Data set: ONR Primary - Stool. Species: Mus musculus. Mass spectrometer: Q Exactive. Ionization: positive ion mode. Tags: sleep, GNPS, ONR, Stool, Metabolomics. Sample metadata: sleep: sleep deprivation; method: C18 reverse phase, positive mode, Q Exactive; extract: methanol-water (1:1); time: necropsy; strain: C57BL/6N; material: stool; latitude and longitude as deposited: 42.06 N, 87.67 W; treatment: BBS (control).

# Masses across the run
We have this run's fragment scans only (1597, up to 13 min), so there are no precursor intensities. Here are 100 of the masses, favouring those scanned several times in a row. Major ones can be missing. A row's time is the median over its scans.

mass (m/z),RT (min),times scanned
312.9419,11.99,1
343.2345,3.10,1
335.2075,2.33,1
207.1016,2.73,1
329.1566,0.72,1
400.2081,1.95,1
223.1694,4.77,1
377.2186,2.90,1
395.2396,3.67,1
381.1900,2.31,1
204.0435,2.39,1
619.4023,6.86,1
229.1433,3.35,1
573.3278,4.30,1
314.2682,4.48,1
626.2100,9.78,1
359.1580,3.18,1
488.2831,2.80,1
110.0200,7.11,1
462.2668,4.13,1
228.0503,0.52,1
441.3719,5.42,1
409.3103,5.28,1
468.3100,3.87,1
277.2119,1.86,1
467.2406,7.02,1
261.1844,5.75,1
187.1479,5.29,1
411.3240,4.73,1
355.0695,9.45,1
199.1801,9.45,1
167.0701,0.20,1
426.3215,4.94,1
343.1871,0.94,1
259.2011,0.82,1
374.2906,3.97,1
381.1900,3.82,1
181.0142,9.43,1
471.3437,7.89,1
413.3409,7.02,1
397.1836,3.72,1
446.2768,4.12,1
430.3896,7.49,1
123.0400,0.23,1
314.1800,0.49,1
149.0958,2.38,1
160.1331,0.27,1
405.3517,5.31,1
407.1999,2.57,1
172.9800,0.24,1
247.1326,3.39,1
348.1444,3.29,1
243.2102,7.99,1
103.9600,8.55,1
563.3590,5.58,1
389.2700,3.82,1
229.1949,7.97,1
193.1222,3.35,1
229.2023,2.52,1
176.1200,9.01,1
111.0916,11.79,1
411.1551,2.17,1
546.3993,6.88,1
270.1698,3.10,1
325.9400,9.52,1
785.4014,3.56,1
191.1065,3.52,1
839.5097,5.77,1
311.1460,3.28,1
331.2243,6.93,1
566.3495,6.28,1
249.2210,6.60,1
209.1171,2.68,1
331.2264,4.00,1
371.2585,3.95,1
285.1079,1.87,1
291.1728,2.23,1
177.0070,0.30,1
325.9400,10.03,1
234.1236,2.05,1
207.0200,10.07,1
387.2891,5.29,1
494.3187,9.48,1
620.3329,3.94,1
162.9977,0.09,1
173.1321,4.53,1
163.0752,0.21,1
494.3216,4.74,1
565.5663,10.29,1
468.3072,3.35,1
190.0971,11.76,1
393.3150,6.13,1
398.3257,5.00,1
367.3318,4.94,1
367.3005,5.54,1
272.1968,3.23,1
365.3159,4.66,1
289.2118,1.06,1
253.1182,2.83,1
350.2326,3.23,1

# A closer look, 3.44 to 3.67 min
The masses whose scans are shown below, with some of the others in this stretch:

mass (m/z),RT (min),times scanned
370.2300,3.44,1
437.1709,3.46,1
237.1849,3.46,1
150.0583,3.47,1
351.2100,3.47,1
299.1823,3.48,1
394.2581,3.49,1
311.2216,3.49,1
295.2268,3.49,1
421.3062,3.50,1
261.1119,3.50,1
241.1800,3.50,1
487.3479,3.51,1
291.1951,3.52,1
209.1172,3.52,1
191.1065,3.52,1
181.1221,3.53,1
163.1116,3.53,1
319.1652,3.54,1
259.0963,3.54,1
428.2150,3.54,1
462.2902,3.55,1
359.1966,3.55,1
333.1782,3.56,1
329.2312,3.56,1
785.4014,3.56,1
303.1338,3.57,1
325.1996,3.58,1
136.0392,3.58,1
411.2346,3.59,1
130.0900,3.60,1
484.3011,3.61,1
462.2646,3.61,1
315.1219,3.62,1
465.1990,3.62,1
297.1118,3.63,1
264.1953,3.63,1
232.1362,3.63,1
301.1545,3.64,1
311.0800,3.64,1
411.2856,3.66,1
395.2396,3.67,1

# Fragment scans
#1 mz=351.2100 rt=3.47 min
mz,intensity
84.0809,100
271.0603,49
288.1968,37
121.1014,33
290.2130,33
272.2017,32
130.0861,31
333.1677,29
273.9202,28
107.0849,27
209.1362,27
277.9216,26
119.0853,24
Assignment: Low-mass fragments fit 130.0861 C6H12NO2+, 121.1014 C9H13+, 119.0853 C9H11+, 107.0849 C8H11+, 84.0809 C5H10N+. Commonly read as 84.0809 (lysine or pipecolate immonium), though other structures fit.

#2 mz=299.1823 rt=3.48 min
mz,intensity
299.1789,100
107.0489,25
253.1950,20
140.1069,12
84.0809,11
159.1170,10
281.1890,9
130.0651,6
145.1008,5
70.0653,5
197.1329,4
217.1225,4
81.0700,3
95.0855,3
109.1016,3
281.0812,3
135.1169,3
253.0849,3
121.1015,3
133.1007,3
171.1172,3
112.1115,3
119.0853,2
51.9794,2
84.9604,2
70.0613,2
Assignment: Low-mass fragments fit 171.1172 C13H15+, 159.1170 C12H15+, 145.1008 C11H13+, 140.1069 C8H14NO+, 135.1169 C10H15+, 133.1007 C10H13+, 130.0651 C9H8N+, 121.1015 C9H13+, 119.0853 C9H11+, 112.1115 C7H14N+, 109.1016 C8H13+, 95.0855 C7H11+, 84.0809 C5H10N+, 81.0700 C6H9+, 70.0653 C4H8N+. Commonly read as 130.0651 (indole methylene), 84.0809 (lysine or pipecolate immonium), 70.0653 (proline immonium), though other structures fit.

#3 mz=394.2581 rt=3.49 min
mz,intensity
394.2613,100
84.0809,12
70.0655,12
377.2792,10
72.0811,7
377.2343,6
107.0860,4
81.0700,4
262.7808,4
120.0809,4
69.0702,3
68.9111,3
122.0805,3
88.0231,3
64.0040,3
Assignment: Low-mass fragments fit 122.0805 C4H12NO3+, 120.0809 C8H10N+, 107.0860 C8H11+, 84.0809 C5H10N+, 81.0700 C6H9+, 72.0811 C4H10N+, 70.0655 C4H8N+, 69.0702 C5H9+. Commonly read as 120.0809 (phenylalanine immonium), 84.0809 (lysine or pipecolate immonium), 70.0655 (proline immonium), though other structures fit.

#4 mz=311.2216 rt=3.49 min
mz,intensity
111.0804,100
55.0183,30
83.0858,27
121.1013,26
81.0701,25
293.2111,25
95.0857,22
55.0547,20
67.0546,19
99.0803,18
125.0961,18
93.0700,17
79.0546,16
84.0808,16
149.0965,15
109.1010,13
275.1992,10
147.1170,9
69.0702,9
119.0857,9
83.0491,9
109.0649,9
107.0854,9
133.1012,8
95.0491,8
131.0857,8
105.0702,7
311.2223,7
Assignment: Neutral losses: H2O to 293.2111. Low-mass fragments fit 149.0965 C10H13O+, 147.1170 C11H15+, 133.1012 C10H13+, 125.0961 C8H13O+, 121.1013 C9H13+, 119.0857 C9H11+, 111.0804 C7H11O+, 109.1010 C8H13+, 109.0649 C7H9O+, 107.0854 C8H11+, 105.0702 C8H9+, 99.0803 C6H11O+, 95.0857 C7H11+, 95.0491 C6H7O+, 93.0700 C7H9+, 84.0808 C5H10N+, 83.0858 C6H11+, 83.0491 C5H7O+, 81.0701 C6H9+, 79.0546 C6H7+, 69.0702 C5H9+, 67.0546 C5H7+, 55.0547 C4H7+, 55.0183 C3H3O+. Commonly read as 84.0808 (lysine or pipecolate immonium), though other structures fit.

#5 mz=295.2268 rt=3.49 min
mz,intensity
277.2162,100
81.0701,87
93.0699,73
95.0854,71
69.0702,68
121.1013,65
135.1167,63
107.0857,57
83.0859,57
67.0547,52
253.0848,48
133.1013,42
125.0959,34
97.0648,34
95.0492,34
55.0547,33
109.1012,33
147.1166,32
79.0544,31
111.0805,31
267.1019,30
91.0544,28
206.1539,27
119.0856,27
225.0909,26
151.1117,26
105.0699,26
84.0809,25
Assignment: Neutral losses: H2O to 277.2162. Low-mass fragments fit 151.1117 C10H15O+, 147.1166 C11H15+, 135.1167 C10H15+, 133.1013 C10H13+, 125.0959 C8H13O+, 121.1013 C9H13+, 119.0856 C9H11+, 111.0805 C7H11O+, 109.1012 C8H13+, 107.0857 C8H11+, 105.0699 C8H9+, 97.0648 C6H9O+, 95.0854 C7H11+, 95.0492 C6H7O+, 93.0699 C7H9+, 91.0544 C7H7+, 84.0809 C5H10N+, 83.0859 C6H11+, 81.0701 C6H9+, 79.0544 C6H7+, 69.0702 C5H9+, 67.0547 C5H7+, 55.0547 C4H7+. Commonly read as 91.0544 (benzyl or tropylium), 84.0809 (lysine or pipecolate immonium), though other structures fit.

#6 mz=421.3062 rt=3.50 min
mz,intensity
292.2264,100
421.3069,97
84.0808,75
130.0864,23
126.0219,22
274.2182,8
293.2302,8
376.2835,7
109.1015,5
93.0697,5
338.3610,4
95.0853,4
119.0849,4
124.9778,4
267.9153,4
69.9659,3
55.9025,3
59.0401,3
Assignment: Tentative composition C24H41N2O4+. Estimated probability 0.73.
Peak formulas, by exact mass:
  421.3069: C24H41N2O4+ precursor
  376.2835: C23H38NO3+
  292.2264: C18H30NO2+
  130.0864: C6H12NO2+
  119.0849: C9H11+
  109.1015: C8H13+
  95.0853: C7H11+
  93.0697: C7H9+
  84.0808: C5H10N+

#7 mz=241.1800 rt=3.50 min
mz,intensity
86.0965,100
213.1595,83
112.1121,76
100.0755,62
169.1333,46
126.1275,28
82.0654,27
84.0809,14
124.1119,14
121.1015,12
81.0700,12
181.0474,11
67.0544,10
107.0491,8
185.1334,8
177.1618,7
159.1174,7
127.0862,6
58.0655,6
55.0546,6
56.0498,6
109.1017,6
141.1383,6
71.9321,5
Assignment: Low-mass fragments fit 121.1015 C9H13+, 109.1017 C8H13+, 81.0700 C6H9+, 67.0544 C5H7+, 55.0546 C4H7+.

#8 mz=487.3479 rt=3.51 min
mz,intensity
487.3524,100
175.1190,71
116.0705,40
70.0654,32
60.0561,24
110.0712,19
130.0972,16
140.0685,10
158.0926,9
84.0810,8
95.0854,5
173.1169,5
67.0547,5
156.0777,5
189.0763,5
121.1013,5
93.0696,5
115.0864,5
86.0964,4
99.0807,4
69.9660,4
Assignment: Low-mass fragments fit 158.0926 C6H12N3O2+, 130.0972 C5H12N3O+, 121.1013 C9H13+, 116.0705 C5H10NO2+, 115.0864 C5H11N2O+, 110.0712 C5H8N3+, 99.0807 C6H11O+, 95.0854 C7H11+, 93.0696 C7H9+, 86.0964 C5H12N+, 84.0810 C5H10N+, 70.0654 C4H8N+, 67.0547 C5H7+. Commonly read as 110.0712 (histidine immonium), 70.0654 (proline immonium), though other structures fit. Tentative formulas, best first: C24H47N4O6+ 0.12.

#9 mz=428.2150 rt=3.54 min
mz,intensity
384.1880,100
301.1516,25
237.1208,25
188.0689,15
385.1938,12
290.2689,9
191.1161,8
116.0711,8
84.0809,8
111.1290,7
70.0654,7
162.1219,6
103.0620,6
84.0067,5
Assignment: Ion C21H31N3NaO5+, likely [M+Na]+ of C21H31N3O5; structure open. Another ion of the same compound would help confirm this. Estimated probability 0.90.
Peak formulas, by exact mass:
  384.1880: C19H27N3NaO4+
  301.1516: C15H22N2NaO3+
  237.1208: C10H18N2NaO3+
  191.1161: C9H16N2NaO+
  188.0689: C9H11NNaO2+
  116.0711: C5H10NO2+
  84.0809: C5H10N+
  70.0654: C4H8N+

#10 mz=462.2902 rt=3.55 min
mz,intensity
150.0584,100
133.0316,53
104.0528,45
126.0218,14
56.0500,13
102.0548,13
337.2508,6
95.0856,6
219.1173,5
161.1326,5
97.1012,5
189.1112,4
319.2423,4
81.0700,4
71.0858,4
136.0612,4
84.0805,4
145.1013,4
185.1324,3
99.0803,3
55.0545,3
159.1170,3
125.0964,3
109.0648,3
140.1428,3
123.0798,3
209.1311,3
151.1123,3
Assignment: Tentative composition C23H44NO6S+. Estimated probability 0.72.
Peak formulas, by exact mass:
  219.1173: C17H15+
  189.1112: C9H17O4+
  161.1326: C12H17+
  150.0584: C5H12NO2S+
  133.0316: C5H9O2S+
  126.0218: C2H8NO3S+
  104.0528: C4H10NS+
  102.0548: C4H8NO2+
  97.1012: C7H13+
  95.0856: C7H11+
  81.0700: C6H9+
  56.0500: C3H6N+

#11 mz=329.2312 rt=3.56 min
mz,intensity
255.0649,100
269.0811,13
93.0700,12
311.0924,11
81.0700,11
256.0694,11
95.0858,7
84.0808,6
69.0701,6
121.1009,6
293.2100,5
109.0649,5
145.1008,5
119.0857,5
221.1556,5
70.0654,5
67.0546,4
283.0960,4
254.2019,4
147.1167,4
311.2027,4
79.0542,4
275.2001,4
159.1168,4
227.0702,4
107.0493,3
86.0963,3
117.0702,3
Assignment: Tentative composition C18H33O5+. Another ion of the same compound would help confirm this. Some main peaks are unassigned, so the spectrum may be mixed.

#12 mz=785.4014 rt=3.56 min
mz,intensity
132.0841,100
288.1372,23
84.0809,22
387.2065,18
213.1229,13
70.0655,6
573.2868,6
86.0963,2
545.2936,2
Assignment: Ion C38H57N8O8S+, likely [M+H]+ of C38H56N8O8S; structure open. Estimated probability 0.78.
Peak formulas, by exact mass:
  213.1229: C10H17N2O3+
  132.0841: C6H14NS+
  84.0809: C5H10N+
  70.0655: C4H8N+
Structure candidates for C38H56N8O8S [M+H]+, most likely first:
  CSCCC(C(=O)NC(CCC(N)=O)C(=O)NC(C(=O)NC(Cc1c[nH]c2ccccc12)C(=O)N1CCCC1C(=O)N1CCCC1C(=O)O)C(C)C)N(C)C (in silico): 0.10
  none of these: 0.90

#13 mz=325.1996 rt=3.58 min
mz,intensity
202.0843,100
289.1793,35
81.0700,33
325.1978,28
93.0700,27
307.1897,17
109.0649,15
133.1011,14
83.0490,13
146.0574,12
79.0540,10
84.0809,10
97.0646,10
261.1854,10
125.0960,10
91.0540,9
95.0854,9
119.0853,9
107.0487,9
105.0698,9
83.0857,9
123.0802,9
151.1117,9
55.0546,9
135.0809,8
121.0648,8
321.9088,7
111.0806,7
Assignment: Neutral losses: H2O to 307.1897, 2 H2O to 289.1793. Low-mass fragments fit 151.1117 C10H15O+, 135.0809 C9H11O+, 133.1011 C10H13+, 125.0960 C8H13O+, 123.0802 C8H11O+, 121.0648 C8H9O+, 119.0853 C9H11+, 111.0806 C7H11O+, 109.0649 C7H9O+, 105.0698 C8H9+, 97.0646 C6H9O+, 95.0854 C7H11+, 93.0700 C7H9+, 91.0540 C7H7+, 84.0809 C5H10N+, 83.0857 C6H11+, 83.0490 C5H7O+, 81.0700 C6H9+, 79.0540 C6H7+, 55.0546 C4H7+.

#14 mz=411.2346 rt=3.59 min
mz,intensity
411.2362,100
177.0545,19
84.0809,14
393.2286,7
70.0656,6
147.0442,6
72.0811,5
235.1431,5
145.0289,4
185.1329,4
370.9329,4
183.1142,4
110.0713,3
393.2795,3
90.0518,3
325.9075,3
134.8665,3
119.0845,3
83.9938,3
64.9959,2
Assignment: Low-mass fragments fit 110.0713 C5H8N3+, 84.0809 C5H10N+, 72.0811 C4H10N+, 70.0656 C4H8N+. Commonly read as 110.0713 (histidine immonium), 84.0809 (lysine or pipecolate immonium), 70.0656 (proline immonium), though other structures fit.

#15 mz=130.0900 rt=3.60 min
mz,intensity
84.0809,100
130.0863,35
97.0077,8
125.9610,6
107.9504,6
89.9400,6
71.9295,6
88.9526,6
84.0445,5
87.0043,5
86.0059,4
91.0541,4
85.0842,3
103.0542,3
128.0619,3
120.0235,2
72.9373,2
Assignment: Unknown.

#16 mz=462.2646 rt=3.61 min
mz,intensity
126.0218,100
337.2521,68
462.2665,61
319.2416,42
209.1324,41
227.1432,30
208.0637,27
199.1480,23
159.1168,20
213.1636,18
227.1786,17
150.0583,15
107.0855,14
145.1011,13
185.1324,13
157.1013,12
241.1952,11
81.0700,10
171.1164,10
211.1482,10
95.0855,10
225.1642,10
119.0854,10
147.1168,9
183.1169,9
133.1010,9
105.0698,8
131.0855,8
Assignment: Tentative composition C26H40NO4S+. Estimated probability 0.64.
Peak formulas, by exact mass:
  462.2665: C26H40NO4S+ precursor
  337.2521: C24H33O+
  319.2416: C24H31+
  241.1952: C18H25+
  227.1786: C17H23+
  227.1432: C16H19O+
  225.1642: C17H21+
  213.1636: C16H21+
  211.1482: C16H19+
  209.1324: C16H17+
  208.0637: C7H14NO4S+
  199.1480: C15H19+
  185.1324: C14H17+
  183.1169: C14H15+
  171.1164: C13H15+
  159.1168: C12H15+
  157.1013: C12H13+
  150.0583: C5H12NO2S+
  147.1168: C11H15+
  145.1011: C11H13+
  133.1010: C10H13+
  131.0855: C10H11+
  126.0218: C2H8NO3S+
  119.0854: C9H11+
  107.0855: C8H11+
  105.0698: C8H9+
  95.0855: C7H11+
  81.0700: C6H9+

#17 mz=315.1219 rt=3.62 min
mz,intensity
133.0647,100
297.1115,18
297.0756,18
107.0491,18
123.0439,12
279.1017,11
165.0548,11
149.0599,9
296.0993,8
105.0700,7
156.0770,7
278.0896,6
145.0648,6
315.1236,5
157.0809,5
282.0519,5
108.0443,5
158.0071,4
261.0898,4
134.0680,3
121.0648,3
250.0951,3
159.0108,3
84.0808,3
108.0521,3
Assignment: Ion C18H19O5+, likely [M+H]+ of C18H18O5; structure open. Estimated probability 0.95.
Peak formulas, by exact mass:
  315.1236: C18H19O5+ precursor
  297.1115: C18H17O4+
  279.1017: C18H15O3+
  165.0548: C9H9O3+
  149.0599: C9H9O2+
  145.0648: C10H9O+
  133.0647: C9H9O+
  123.0439: C7H7O2+
  107.0491: C7H7O+
  105.0700: C8H9+
Structure candidates for C18H18O5 [M+H]+, most likely first:
  5-Hydroxyenterolactone, O=C1OCC(Cc2cccc(O)c2)C1Cc1cc(O)cc(O)c1: 0.26
  4'-Hydroxyenterolactone, O=C1OCC(Cc2ccc(O)c(O)c2)C1Cc1cccc(O)c1: 0.10
  4-Hydroxyenterolactone, O=C1OCC(Cc2cccc(O)c2)C1Cc1ccc(O)c(O)c1: 0.08
  6'-Hydroxyenterolactone, O=C1OCC(Cc2cc(O)ccc2O)C1Cc1cccc(O)c1: 0.04
  6-Hydroxyenterolactone, O=C1OCC(Cc2cccc(O)c2)C1Cc1cc(O)ccc1O: 0.04
  none of these: 0.48

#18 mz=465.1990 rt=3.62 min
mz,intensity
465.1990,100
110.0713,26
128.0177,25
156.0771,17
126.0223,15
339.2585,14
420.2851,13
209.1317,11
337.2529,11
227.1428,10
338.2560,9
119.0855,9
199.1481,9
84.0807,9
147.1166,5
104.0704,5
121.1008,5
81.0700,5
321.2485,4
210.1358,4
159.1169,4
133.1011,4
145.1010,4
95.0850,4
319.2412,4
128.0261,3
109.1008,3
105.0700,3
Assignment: Ion C24H30N2NaO6+, likely [M+Na]+ of C24H30N2O6; structure open. Estimated probability 0.91. Class: Cinnamic acids and derivatives. Another ion of the same compound would help confirm this.
Peak formulas, by exact mass:
  465.1990: C24H30N2NaO6+ precursor
  227.1428: C16H19O+
  209.1317: C16H17+
  199.1481: C15H19+
  159.1169: C12H15+
  147.1166: C11H15+
  145.1010: C11H13+
  133.1011: C10H13+
  121.1008: C9H13+
  119.0855: C9H11+
  109.1008: C8H13+
  105.0700: C8H9+
  104.0704: C4H10NO2+
  95.0850: C7H11+
  84.0807: C5H10N+
  81.0700: C6H9+

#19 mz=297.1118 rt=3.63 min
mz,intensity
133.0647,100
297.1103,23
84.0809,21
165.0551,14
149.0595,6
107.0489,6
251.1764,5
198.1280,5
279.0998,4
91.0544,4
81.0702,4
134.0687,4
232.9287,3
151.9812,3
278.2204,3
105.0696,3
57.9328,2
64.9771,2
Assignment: Appears at about the same time as scan 17, and the two masses fit one molecule, C18H18O5, as [M+H]+ there and [M+H-H2O]+ here. From this scan alone: Tentative formulas, best first: C10H21N2O6S+ 0.66. The first would be C10H20N2O6S as [M+H]+. Assuming C10H21N2O6S+: fragment formulas: 279.0998 C10H19N2O5S+, 165.0551 C9H9O3+, 149.0595 C9H9O2+, 133.0647 C9H9O+, 107.0489 C7H7O+, 91.0544 C7H7+, 84.0809 C5H10N+.

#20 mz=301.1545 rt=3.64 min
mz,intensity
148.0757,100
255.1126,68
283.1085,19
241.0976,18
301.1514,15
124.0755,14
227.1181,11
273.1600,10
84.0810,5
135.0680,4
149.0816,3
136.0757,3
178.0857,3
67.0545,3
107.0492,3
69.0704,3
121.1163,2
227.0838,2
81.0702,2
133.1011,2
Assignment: Ion formula C17H21N2O3+; adduct and structure open. This scan alone may not settle the call. Estimated probability 0.95.
Peak formulas, by exact mass:
  301.1514: C17H21N2O3+ precursor
  273.1600: C16H21N2O2+
  255.1126: C15H15N2O2+
  241.0976: C14H13N2O2+
  227.1181: C14H15N2O+
  148.0757: C9H10NO+
  124.0755: C7H10NO+
  84.0810: C5H10N+

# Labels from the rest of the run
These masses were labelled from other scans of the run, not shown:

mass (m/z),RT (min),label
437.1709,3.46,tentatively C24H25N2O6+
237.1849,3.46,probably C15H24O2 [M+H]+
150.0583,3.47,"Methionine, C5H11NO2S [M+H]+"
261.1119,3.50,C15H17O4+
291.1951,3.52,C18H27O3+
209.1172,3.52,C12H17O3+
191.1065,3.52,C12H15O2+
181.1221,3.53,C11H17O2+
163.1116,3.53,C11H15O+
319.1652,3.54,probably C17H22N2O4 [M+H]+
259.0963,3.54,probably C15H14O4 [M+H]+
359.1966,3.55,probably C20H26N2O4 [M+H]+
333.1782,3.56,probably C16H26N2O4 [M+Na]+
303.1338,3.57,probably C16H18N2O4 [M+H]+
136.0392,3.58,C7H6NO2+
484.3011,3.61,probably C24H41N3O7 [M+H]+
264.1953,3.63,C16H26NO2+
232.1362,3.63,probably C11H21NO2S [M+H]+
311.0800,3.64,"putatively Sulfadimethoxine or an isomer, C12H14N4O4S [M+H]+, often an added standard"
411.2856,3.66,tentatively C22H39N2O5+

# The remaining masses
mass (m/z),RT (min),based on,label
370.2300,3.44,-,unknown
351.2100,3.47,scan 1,unknown
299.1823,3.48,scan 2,unknown
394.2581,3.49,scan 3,unknown
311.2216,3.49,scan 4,unknown
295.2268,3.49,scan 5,unknown
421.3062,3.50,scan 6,tentatively C24H41N2O4+
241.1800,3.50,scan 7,unknown
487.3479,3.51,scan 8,unknown
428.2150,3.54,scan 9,probably C21H31N3O5 [M+Na]+
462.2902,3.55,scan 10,tentatively C23H44NO6S+
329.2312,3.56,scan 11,tentatively C18H33O5+ (the spectrum may be mixed)
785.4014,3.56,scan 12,probably C38H56N8O8S [M+H]+
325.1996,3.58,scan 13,unknown
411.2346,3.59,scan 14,unknown
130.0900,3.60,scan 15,unknown
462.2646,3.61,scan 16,tentatively C26H40NO4S+
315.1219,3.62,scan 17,probably C18H18O5 [M+H]+
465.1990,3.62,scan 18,probably C24H30N2O6 [M+Na]+
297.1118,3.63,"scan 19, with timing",probably [M+H-H2O]+ of the molecule that gives 315.1219 (C18H18O5)
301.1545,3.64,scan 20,probably C17H21N2O3+
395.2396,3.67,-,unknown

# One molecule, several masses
- At 3.62 min, 2 masses probably come from one molecule, C18H18O5: 315.1219 [M+H]+ and 297.1118 [M+H-H2O]+.